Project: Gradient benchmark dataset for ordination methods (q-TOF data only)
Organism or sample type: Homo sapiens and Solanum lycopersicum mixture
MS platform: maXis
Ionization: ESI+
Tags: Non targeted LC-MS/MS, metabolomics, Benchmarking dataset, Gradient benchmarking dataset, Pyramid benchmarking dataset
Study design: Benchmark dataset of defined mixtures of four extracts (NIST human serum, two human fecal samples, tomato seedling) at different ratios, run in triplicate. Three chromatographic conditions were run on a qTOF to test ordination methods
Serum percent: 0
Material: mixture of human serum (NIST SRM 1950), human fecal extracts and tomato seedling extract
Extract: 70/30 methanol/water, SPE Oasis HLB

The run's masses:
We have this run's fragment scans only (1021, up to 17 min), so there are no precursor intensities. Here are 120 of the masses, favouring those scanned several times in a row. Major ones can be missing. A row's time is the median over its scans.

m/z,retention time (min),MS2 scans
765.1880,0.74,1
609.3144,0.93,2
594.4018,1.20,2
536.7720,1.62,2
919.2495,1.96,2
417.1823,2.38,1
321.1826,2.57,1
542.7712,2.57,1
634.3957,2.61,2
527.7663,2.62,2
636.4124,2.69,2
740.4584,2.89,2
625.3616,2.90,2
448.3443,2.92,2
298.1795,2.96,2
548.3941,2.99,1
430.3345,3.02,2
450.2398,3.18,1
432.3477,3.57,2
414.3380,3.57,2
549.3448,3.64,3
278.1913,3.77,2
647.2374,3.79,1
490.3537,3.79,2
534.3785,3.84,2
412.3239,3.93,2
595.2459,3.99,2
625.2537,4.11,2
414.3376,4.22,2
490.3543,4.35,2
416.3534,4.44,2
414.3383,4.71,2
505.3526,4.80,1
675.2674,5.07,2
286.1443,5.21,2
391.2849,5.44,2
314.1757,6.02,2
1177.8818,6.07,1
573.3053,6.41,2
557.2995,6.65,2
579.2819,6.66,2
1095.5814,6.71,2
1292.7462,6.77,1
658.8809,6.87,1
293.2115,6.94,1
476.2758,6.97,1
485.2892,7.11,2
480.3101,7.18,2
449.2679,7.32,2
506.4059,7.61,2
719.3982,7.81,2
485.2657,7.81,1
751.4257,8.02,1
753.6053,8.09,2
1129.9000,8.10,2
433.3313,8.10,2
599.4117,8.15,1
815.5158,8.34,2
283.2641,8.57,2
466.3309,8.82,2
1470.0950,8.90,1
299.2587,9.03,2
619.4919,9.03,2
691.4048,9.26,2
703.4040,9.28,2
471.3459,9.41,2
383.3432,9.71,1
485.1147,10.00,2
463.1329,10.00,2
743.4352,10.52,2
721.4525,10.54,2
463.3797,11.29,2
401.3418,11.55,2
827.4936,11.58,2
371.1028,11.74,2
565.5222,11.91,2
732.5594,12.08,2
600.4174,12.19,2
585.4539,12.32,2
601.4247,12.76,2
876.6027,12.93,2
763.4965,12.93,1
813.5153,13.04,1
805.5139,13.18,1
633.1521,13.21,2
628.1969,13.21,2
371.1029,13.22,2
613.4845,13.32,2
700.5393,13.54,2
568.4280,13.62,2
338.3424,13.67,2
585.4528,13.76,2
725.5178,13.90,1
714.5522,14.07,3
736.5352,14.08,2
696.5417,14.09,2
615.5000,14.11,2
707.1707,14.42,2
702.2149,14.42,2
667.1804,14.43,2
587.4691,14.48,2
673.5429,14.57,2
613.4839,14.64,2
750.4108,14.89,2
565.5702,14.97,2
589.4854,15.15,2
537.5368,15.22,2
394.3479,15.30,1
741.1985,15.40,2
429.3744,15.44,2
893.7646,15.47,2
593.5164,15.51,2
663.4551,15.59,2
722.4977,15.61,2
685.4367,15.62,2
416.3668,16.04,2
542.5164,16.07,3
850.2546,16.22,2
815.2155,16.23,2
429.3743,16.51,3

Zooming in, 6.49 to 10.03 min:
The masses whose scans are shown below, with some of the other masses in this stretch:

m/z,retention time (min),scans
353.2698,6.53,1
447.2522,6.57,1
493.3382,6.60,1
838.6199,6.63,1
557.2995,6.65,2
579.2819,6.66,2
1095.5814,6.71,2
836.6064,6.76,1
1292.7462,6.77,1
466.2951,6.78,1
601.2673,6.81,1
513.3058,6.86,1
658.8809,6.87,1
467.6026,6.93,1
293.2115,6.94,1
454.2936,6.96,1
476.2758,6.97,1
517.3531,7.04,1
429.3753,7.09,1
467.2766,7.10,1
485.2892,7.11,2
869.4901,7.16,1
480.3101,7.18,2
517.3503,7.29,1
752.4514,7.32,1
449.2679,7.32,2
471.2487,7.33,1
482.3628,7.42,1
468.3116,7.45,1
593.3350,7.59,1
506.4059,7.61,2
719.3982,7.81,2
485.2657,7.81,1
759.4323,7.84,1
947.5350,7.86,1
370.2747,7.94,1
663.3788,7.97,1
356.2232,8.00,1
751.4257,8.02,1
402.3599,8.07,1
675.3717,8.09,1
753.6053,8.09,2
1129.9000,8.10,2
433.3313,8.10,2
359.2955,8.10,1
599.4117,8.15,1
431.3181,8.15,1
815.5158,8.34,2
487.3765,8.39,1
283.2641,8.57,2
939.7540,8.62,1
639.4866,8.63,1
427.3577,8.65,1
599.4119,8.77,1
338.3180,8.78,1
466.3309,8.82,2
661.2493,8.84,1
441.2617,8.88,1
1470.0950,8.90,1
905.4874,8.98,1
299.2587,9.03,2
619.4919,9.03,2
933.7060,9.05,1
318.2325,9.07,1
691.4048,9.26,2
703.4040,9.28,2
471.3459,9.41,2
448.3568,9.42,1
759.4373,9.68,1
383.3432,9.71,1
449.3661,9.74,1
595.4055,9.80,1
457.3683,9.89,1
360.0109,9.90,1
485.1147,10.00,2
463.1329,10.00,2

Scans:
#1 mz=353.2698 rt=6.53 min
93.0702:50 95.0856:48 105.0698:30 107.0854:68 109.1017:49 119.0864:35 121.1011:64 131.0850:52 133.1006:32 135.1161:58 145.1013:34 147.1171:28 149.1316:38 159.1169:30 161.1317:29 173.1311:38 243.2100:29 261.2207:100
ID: C21H37O4+; most likely C21H36O4 as [M+H]+. No structure assigned. Confidence 0.96. Class: Fatty Acyls.
Peak assignments: 93.0702: C7H9+; 95.0856: C7H11+; 105.0698: C8H9+; 107.0854: C8H11+; 109.1017: C8H13+; 119.0864: C9H11+; 121.1011: C9H13+; 131.0850: C10H11+; 133.1006: C10H13+; 135.1161: C10H15+; 145.1013: C11H13+; 147.1171: C11H15+; 149.1316: C11H17+; 159.1169: C12H15+; 161.1317: C12H17+; 243.2100: C18H27+; 261.2207: C18H29O+

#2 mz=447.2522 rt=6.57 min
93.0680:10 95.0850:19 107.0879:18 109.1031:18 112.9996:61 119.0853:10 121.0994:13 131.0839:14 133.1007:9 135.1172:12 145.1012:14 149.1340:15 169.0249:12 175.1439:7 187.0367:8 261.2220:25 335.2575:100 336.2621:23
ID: C22H40O7P+; most likely C22H39O7P as [M+H]+. No structure assigned. Confidence 0.96. Class: Glycerophospholipids.
Candidates for C22H39O7P [M+H]+, with the chance of each: CCC=CCC=CCC=CCCCCCCCC(=O)OCC(O)COP(=O)(O)OC (in silico) (0.11); CCC=CCC=CCC=CCCCCCCCC(=O)OC(CO)COP(=O)(O)OC (in silico) (0.04); something else (0.85)
Peak assignments: 95.0850: C7H11+; 112.9996: CH6O4P+; 119.0853: C9H11+; 133.1007: C10H13+; 135.1172: C10H15+; 145.1012: C11H13+; 187.0367: C4H12O6P+; 261.2220: C18H29O+; 335.2575: C21H35O3+

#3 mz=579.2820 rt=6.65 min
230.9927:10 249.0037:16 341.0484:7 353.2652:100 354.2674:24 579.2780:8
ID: Tentatively the lipid SQMG 16:0 (C25H48O11S, [M+Na]+). Confidence 0.60.
Peak assignments: 353.2652: C19H38NaO4+; 579.2780: C25H48NaO11S+ (precursor)

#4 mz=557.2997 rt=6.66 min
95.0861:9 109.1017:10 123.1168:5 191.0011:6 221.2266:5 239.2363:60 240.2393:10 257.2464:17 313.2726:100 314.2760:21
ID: Appears at about the same time as scan 3, and together they fit one molecule, C25H48O11S, as [M+Na]+ there and [M+H]+ here. Tentatively the lipid SQMG 16:0 (C25H48O11S, [M+H]+). Confidence 0.66.
Peak assignments: 95.0861: C7H11+; 109.1017: C8H13+; 123.1168: C9H15+; 191.0011: C6H7O5S+; 221.2266: C16H29+; 239.2363: C16H31O+; 257.2464: C16H33O2+; 313.2726: C19H37O3+

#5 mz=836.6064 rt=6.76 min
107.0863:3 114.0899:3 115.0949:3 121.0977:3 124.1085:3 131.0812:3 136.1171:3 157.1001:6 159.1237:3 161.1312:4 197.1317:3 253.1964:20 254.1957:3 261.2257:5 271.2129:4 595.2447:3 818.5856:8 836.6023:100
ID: Low-mass fragments fit 159.1237 C6H15N4O+, 131.0812 C5H11N2O2+, 107.0863 C8H11+.

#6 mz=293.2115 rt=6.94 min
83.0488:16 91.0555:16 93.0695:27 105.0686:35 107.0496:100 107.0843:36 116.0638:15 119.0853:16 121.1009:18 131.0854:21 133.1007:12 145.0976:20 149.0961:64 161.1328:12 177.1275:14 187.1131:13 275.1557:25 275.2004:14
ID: Composition C18H29O3+; not identified further. Confidence 0.99.
Peak assignments: 83.0488: C5H7O+; 93.0695: C7H9+; 107.0496: C7H7O+; 119.0853: C9H11+; 121.1009: C9H13+; 131.0854: C10H11+; 133.1007: C10H13+; 149.0961: C10H13O+; 161.1328: C12H17+; 177.1275: C12H17O+; 275.2004: C18H27O2+

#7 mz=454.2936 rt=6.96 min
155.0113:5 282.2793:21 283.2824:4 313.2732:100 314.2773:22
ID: Level 3: LPE 16:0 | C21H44NO7P | [M+H]+.
Peak assignments: 155.0113: C3H8O5P+; 282.2793: C18H36NO+; 313.2732: C19H37O3+

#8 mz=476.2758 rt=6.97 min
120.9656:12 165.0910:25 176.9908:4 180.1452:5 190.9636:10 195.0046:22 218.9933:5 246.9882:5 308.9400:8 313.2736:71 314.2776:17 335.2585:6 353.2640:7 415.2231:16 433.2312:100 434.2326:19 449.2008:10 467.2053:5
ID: Appears at about the same time as scan 7, and the two masses fit one molecule, C21H44NO7P, as [M+H]+ there and [M+Na]+ here. Level 3: C21H44NO7P | [M+Na]+ | LPE 16:0 or isomer. (lysophosphatidylethanolamine).
Peak assignments: 313.2736: C19H37O3+; 415.2231: C19H37NaO6P+; 433.2312: C19H39NaO7P+

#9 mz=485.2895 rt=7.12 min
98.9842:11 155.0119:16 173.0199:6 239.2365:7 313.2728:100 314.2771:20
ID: C22H45O9P, seen as [M+H]+: LPG 16:0.
Peak assignments: 239.2365: C16H31O+; 313.2728: C19H37O3+

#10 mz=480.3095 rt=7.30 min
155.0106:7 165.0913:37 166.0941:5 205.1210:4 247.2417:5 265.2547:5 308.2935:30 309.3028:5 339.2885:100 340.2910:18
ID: Lipid: LPE 18:1 (C23H46NO7P, [M+H]+).
Peak assignments: 155.0106: C3H8O5P+; 165.0913: C10H13O2+; 247.2417: C18H31+; 308.2935: C20H38NO+; 339.2885: C21H39O3+

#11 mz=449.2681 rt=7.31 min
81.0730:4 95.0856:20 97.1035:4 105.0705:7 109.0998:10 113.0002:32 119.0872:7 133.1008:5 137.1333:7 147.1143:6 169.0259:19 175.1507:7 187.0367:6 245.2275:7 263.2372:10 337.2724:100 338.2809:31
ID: [M+H]+ of C22H41O7P; a weak lead is CCCCCC=CCC=CCCCCCCCC(=O)OCC(O)COP(=O)(O)OC or something close to it. Confidence 0.52. Class: Glycerophospholipids.
Candidates for C22H41O7P [M+H]+, with the chance of each: CCCCCC=CCC=CCCCCCCCC(=O)OCC(O)COP(=O)(O)OC (0.26); CCCCCC=CCC=CCCCCCCCC(=O)OC(CO)COP(=O)(O)OC (in silico) (0.05); something else (0.69)
Peak assignments: 95.0856: C7H11+; 105.0705: C8H9+; 113.0002: CH6O4P+; 133.1008: C10H13+; 137.1333: C10H17+; 169.0259: C4H10O5P+; 187.0367: C4H12O6P+; 245.2275: C18H29+; 263.2372: C18H31O+; 337.2724: C21H37O3+

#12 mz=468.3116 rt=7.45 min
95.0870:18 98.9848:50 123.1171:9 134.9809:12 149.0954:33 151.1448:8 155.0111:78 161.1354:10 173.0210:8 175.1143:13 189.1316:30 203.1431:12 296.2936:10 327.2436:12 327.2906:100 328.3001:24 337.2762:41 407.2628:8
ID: Level 3: LPE 17:0 | C22H46NO7P | [M+H]+.
Peak assignments: 98.9848: H4O4P+; 123.1171: C9H15+; 149.0954: C10H13O+; 155.0111: C3H8O5P+; 173.0210: C3H10O6P+; 203.1431: C14H19O+; 296.2936: C19H38NO+; 327.2906: C20H39O3+

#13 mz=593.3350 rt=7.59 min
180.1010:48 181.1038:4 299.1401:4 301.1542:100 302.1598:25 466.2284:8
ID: C33H45N4O6+; most likely C33H44N4O6 as [M+H]+. No structure assigned. Confidence 0.97.
Peak assignments: 299.1401: C17H19N2O3+; 301.1542: C17H21N2O3+

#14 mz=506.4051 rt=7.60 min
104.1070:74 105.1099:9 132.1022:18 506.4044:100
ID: Low-mass fragments fit 132.1022 C6H14NO2+, 104.1070 C5H14NO+. Possible markers: 104.1070 (choline). Candidate ion formulas, none certain: C27H56NO7+, score 0.12.

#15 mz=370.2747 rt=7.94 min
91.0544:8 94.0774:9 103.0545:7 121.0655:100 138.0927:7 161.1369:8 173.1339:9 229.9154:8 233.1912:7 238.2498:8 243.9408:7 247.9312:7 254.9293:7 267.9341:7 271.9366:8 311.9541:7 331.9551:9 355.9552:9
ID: Composition C24H36NO2+; not identified further. Confidence 0.97.
Peak assignments: 91.0544: C7H7+; 103.0545: C8H7+; 121.0655: C8H9O+

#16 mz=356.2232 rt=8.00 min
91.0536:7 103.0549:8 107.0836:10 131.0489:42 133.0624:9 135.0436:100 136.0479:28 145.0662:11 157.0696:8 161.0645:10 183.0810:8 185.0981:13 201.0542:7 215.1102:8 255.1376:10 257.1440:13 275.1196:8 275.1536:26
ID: Composition C22H30NO3+; not identified further. Confidence 0.99. Class: Benzodioxoles.
Peak assignments: 91.0536: C7H7+; 103.0549: C8H7+; 131.0489: C9H7O+; 135.0436: C8H7O2+; 183.0810: C13H11O+; 201.0542: C12H9O3+; 255.1376: C17H19O2+

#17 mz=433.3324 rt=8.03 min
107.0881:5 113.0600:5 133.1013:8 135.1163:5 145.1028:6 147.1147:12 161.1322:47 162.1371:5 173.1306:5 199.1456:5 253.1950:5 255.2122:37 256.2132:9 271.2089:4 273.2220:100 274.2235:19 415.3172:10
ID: C27H45O4+; most likely C27H44O4 as [M+H]+. No structure assigned. A better scan would help confirm this. Confidence 0.92.
Candidates for C27H44O4 [M+H]+, with the chance of each: Gitogenin, CC1CCC2(OC1)OC1CC3C4CCC5CC(O)C(O)CC5(C)C4CCC3(C)C1C2C (0.12); 5beta-spirostan-1beta,3alpha-diol, CC1CCC2(OC1)OC1CC3C4CCC5CC(O)CC(O)C5(C)C4CCC3(C)C1C2C (0.09); Rockogenin, CC1CCC2(OC1)OC1CC3C4CCC5CC(O)CCC5(C)C4CC(O)C3(C)C1C2C (0.05); Digalogenin, CC1CCC2(OC1)OC1C(O)C3C4CCC5CC(O)CCC5(C)C4CCC3(C)C1C2C (0.05); Chlorogenin, CC1CCC2(OC1)OC1CC3C4CC(O)C5CC(O)CCC5(C)C4CCC3(C)C1C2C (0.04); something else (0.65)
Peak assignments: 113.0600: C6H9O2+; 133.1013: C10H13+; 135.1163: C10H15+; 161.1322: C12H17+; 273.2220: C19H29O+

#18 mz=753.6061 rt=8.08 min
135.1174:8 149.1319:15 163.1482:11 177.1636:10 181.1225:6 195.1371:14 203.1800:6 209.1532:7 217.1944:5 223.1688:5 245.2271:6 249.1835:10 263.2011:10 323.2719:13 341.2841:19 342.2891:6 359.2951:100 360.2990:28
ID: Composition C48H81O6+; not identified further. Confidence 1.00. Class: Steroids and steroid derivatives.
Peak assignments: 135.1174: C10H15+; 149.1319: C11H17+; 163.1482: C12H19+; 177.1636: C13H21+; 181.1225: C11H17O2+; 195.1371: C12H19O2+; 203.1800: C15H23+; 209.1532: C13H21O2+; 217.1944: C16H25+; 223.1688: C14H23O2+; 245.2271: C18H29+; 263.2011: C17H27O2+; 323.2719: C24H35+; 341.2841: C24H37O+; 359.2951: C24H39O2+

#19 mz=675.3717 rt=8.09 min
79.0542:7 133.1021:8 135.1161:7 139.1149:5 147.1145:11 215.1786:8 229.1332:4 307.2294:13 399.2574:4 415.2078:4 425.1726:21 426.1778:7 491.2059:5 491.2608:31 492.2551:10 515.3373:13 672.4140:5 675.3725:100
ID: Low-mass fragments fit 79.0542 C6H7+.

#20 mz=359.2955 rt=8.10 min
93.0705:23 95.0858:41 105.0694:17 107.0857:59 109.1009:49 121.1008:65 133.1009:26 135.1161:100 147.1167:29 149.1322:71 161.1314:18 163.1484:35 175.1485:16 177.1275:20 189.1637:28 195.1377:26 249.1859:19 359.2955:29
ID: Composition C24H39O2+; not identified further. Confidence 1.00. Class: Steroids and steroid derivatives.
Peak assignments: 93.0705: C7H9+; 95.0858: C7H11+; 105.0694: C8H9+; 107.0857: C8H11+; 109.1009: C8H13+; 121.1008: C9H13+; 133.1009: C10H13+; 135.1161: C10H15+; 147.1167: C11H15+; 149.1322: C11H17+; 163.1484: C12H19+; 175.1485: C13H19+; 177.1275: C12H17O+; 189.1637: C14H21+; 195.1377: C12H19O2+; 249.1859: C16H25O2+; 359.2955: C24H39O2+ (precursor)

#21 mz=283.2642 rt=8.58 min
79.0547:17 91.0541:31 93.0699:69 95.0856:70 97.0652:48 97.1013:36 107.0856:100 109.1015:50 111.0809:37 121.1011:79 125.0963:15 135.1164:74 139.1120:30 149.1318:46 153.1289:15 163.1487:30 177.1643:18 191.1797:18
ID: Composition C18H35O2+; not identified further. Confidence 1.00. Class: Fatty Acyls.
Peak assignments: 79.0547: C6H7+; 91.0541: C7H7+; 93.0699: C7H9+; 95.0856: C7H11+; 97.0652: C6H9O+; 97.1013: C7H13+; 107.0856: C8H11+; 109.1015: C8H13+; 111.0809: C7H11O+; 121.1011: C9H13+; 125.0963: C8H13O+; 135.1164: C10H15+; 139.1120: C9H15O+; 149.1318: C11H17+

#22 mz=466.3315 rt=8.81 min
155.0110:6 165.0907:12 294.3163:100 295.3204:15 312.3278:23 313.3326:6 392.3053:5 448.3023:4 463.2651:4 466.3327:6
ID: C23H49NO6P+; most likely C23H48NO6P as [M+H]+. No structure assigned. Confidence 0.93.
Candidates for C23H48NO6P [M+H]+, with the chance of each: CCCCCCCCC=CCCCCCCCCNCCOP(=O)(O)OCC(O)CO (in silico) (0.09); something else (0.91)
Peak assignments: 155.0110: C3H8O5P+; 165.0907: C10H13O2+; 294.3163: C20H40N+; 466.3327: C23H49NO6P+ (precursor)

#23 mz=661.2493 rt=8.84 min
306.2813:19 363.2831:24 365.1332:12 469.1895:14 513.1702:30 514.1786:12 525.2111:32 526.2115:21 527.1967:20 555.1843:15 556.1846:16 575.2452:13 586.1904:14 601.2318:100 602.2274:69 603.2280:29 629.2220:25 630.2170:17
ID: Mass differences fit CH4O to 629.2220, C3H2O3 to 575.2452.

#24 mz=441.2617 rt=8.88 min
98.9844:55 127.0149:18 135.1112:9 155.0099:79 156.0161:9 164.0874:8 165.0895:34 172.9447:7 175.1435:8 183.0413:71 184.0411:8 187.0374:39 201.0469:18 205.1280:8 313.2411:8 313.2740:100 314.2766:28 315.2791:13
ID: Tentative composition C20H42O8P+. Confidence 0.80. Class: Glycerophospholipids.
Candidates for C20H41O8P [M+H]+, with the chance of each: CCCCCCCCCCCCCC(=O)OCC(O)COP(=O)(O)OCC(C)O (0.39); CCCCCCCCCCCCCCCC(=O)OC(COCO)COP(=O)(O)O (0.22); something else (0.39)
Peak assignments: 98.9844: H4O4P+; 127.0149: C2H8O4P+; 155.0099: C3H8O5P+; 183.0413: C5H12O5P+; 187.0374: C4H12O6P+; 313.2740: C19H37O3+

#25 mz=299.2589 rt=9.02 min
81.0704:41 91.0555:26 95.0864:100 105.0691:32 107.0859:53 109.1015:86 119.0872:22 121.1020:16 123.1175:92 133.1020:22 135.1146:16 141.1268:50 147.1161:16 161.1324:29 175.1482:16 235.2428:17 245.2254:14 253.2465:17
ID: C18H35O3+; most likely C18H34O3 as [M+H]+. No structure assigned. Confidence 0.95. Class: Fatty Acyls.
Candidates for C18H34O3 [M+H]+, with the chance of each: 10-Oxooctadecanoic acid, CCCCCCCCC(=O)CCCCCCCCC(=O)O (0.60); something else (0.40)
Peak assignments: 81.0704: C6H9+; 95.0864: C7H11+; 105.0691: C8H9+; 107.0859: C8H11+; 109.1015: C8H13+; 121.1020: C9H13+; 123.1175: C9H15+; 133.1020: C10H13+; 141.1268: C9H17O+; 147.1161: C11H15+; 161.1324: C12H17+; 235.2428: C17H31+; 245.2254: C18H29+

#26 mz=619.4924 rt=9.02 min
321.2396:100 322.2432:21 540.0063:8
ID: Comes out with scan 25, and together they fit one molecule, C18H34O3, as [M+H]+ there and [2M+Na]+ here. The ion is then C36H68NaO6+.
Peak assignments: 321.2396: C18H34NaO3+

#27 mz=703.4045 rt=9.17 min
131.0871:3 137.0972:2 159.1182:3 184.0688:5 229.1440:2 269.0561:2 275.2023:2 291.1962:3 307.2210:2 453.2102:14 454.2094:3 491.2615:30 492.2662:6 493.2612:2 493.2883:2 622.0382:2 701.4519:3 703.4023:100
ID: Unassigned.

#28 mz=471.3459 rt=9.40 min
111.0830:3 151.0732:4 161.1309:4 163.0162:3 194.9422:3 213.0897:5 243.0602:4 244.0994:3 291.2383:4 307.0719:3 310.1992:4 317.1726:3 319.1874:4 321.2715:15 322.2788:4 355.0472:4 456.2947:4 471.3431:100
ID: Tentative composition C28H48NaO4+. A better scan would help confirm this.

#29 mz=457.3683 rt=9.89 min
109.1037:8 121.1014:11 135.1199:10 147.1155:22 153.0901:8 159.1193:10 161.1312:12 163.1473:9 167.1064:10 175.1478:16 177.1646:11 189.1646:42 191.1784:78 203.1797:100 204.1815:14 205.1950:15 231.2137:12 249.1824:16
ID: Composition C30H49O3+; not identified further. Another ion of the same compound would help confirm this. Confidence 0.96.
Peak assignments: 121.1014: C9H13+; 153.0901: C9H13O2+; 163.1473: C12H19+; 167.1064: C10H15O2+; 175.1478: C13H19+; 177.1646: C13H21+; 189.1646: C14H21+; 203.1797: C15H23+; 205.1950: C15H25+

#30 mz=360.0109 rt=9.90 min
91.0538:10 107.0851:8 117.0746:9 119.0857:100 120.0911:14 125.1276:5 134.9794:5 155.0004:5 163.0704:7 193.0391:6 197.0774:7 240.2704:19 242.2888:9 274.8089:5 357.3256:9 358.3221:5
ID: Low-mass fragments fit 119.0857 C9H11+, 107.0851 C8H11+, 91.0538 C7H7+.

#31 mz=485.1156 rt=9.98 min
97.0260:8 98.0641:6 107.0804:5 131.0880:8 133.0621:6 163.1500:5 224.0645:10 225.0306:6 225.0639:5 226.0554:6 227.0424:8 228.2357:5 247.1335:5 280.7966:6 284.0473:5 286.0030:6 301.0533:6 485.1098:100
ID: Tentative composition C23H21F3N2NaO3S+. Another ion of the same compound would help confirm this. Confidence 0.80.
Peak assignments: 131.0880: C7H15S+; 133.0621: C7H10NaO+; 485.1098: C23H21F3N2NaO3S+ (precursor)

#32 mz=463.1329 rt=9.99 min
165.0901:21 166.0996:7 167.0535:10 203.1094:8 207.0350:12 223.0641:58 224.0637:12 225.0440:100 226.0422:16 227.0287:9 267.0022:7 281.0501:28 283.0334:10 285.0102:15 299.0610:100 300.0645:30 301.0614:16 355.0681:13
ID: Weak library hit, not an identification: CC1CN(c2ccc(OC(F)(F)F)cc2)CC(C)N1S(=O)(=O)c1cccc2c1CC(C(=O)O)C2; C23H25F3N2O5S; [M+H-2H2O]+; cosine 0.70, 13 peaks.

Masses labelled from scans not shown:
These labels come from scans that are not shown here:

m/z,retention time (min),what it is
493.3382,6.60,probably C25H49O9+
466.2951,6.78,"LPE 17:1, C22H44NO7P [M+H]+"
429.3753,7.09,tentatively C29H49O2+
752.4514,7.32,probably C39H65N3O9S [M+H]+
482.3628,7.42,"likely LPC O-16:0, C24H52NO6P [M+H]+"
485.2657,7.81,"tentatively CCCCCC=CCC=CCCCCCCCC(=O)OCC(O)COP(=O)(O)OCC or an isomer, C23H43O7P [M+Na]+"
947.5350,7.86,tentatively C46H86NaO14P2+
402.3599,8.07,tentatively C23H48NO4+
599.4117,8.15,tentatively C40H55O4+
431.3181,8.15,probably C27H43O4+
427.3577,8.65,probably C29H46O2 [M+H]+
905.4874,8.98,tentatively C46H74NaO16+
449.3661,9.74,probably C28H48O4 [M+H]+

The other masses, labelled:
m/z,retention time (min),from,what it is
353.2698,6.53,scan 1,probably C21H36O4 [M+H]+
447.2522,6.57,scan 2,probably C22H39O7P [M+H]+
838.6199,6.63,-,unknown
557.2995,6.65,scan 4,"tentatively SQMG 16:0, C25H48O11S [M+H]+"
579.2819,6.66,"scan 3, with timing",probably [M+Na]+ of the molecule that gives 557.2995 (tentatively SQMG 16:0)
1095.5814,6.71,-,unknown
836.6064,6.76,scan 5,unknown
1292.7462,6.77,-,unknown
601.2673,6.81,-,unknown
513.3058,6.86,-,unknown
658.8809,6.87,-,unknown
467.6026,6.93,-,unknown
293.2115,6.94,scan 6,C18H29O3+
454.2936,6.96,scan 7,"LPE 16:0, C21H44NO7P [M+H]+"
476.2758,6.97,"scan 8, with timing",probably [M+Na]+ of the molecule that gives 454.2936 (LPE 16:0)
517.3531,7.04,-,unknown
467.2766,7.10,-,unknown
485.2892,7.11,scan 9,"putatively LPG 16:0, C22H45O9P [M+H]+"
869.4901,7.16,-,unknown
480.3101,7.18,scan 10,"LPE 18:1, C23H46NO7P [M+H]+"
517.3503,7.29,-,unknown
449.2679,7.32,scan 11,"tentatively CCCCCC=CCC=CCCCCCCCC(=O)OCC(O)COP(=O)(O)OC or an isomer, C22H41O7P [M+H]+"
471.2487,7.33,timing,probably [M+Na]+ of the molecule that gives 449.2679 (tentatively CCCCCC=CCC=CCCCCCCCC(=O)OCC(O)COP(=O)(O)OC or an isomer)
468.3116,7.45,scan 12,"LPE 17:0, C22H46NO7P [M+H]+"
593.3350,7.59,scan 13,probably C33H44N4O6 [M+H]+
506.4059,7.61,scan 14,unknown
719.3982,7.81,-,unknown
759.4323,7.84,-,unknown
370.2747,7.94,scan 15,C24H36NO2+
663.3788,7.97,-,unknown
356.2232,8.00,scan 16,C22H30NO3+
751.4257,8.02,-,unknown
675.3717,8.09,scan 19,unknown
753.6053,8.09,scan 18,C48H81O6+
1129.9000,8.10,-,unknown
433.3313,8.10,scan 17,probably C27H44O4 [M+H]+
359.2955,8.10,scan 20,C24H39O2+
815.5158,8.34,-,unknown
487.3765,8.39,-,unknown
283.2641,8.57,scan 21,C18H35O2+
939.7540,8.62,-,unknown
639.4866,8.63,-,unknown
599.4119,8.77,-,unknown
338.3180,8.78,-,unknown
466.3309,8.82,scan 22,probably C23H48NO6P [M+H]+
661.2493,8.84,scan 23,unknown
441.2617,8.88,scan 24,tentatively C20H42O8P+
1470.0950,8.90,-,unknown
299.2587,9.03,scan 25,probably C18H34O3 [M+H]+
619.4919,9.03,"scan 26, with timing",probably [2M+Na]+ of the molecule that gives 299.2587 (C18H34O3)
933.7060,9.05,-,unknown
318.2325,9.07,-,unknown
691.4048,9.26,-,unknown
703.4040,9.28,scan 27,unknown
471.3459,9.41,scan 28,tentatively C28H48NaO4+
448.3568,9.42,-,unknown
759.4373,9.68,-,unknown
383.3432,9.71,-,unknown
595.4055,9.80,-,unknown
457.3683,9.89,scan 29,probably C30H49O3+
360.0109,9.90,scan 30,unknown
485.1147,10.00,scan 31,tentatively C23H21F3N2NaO3S+
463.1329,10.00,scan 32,unknown

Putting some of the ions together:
- At 6.65 min, 2 masses probably come from one molecule, tentatively SQMG 16:0 (C25H48O11S): 557.2995 [M+H]+ and 579.2819 [M+Na]+.
- At 6.96 min, 2 masses probably come from one molecule, LPE 16:0 (C21H44NO7P): 454.2936 [M+H]+ and 476.2758 [M+Na]+.
- At 7.32 min, 2 masses probably come from one molecule, tentatively CCCCCC=CCC=CCCCCCCCC(=O)OCC(O)COP(=O)(O)OC or an isomer (C22H41O7P): 449.2679 [M+H]+ and 471.2487 [M+Na]+.
- At 9.03 min, 2 masses probably come from one molecule, C18H34O3: 299.2587 [M+H]+ and 619.4919 [2M+Na]+.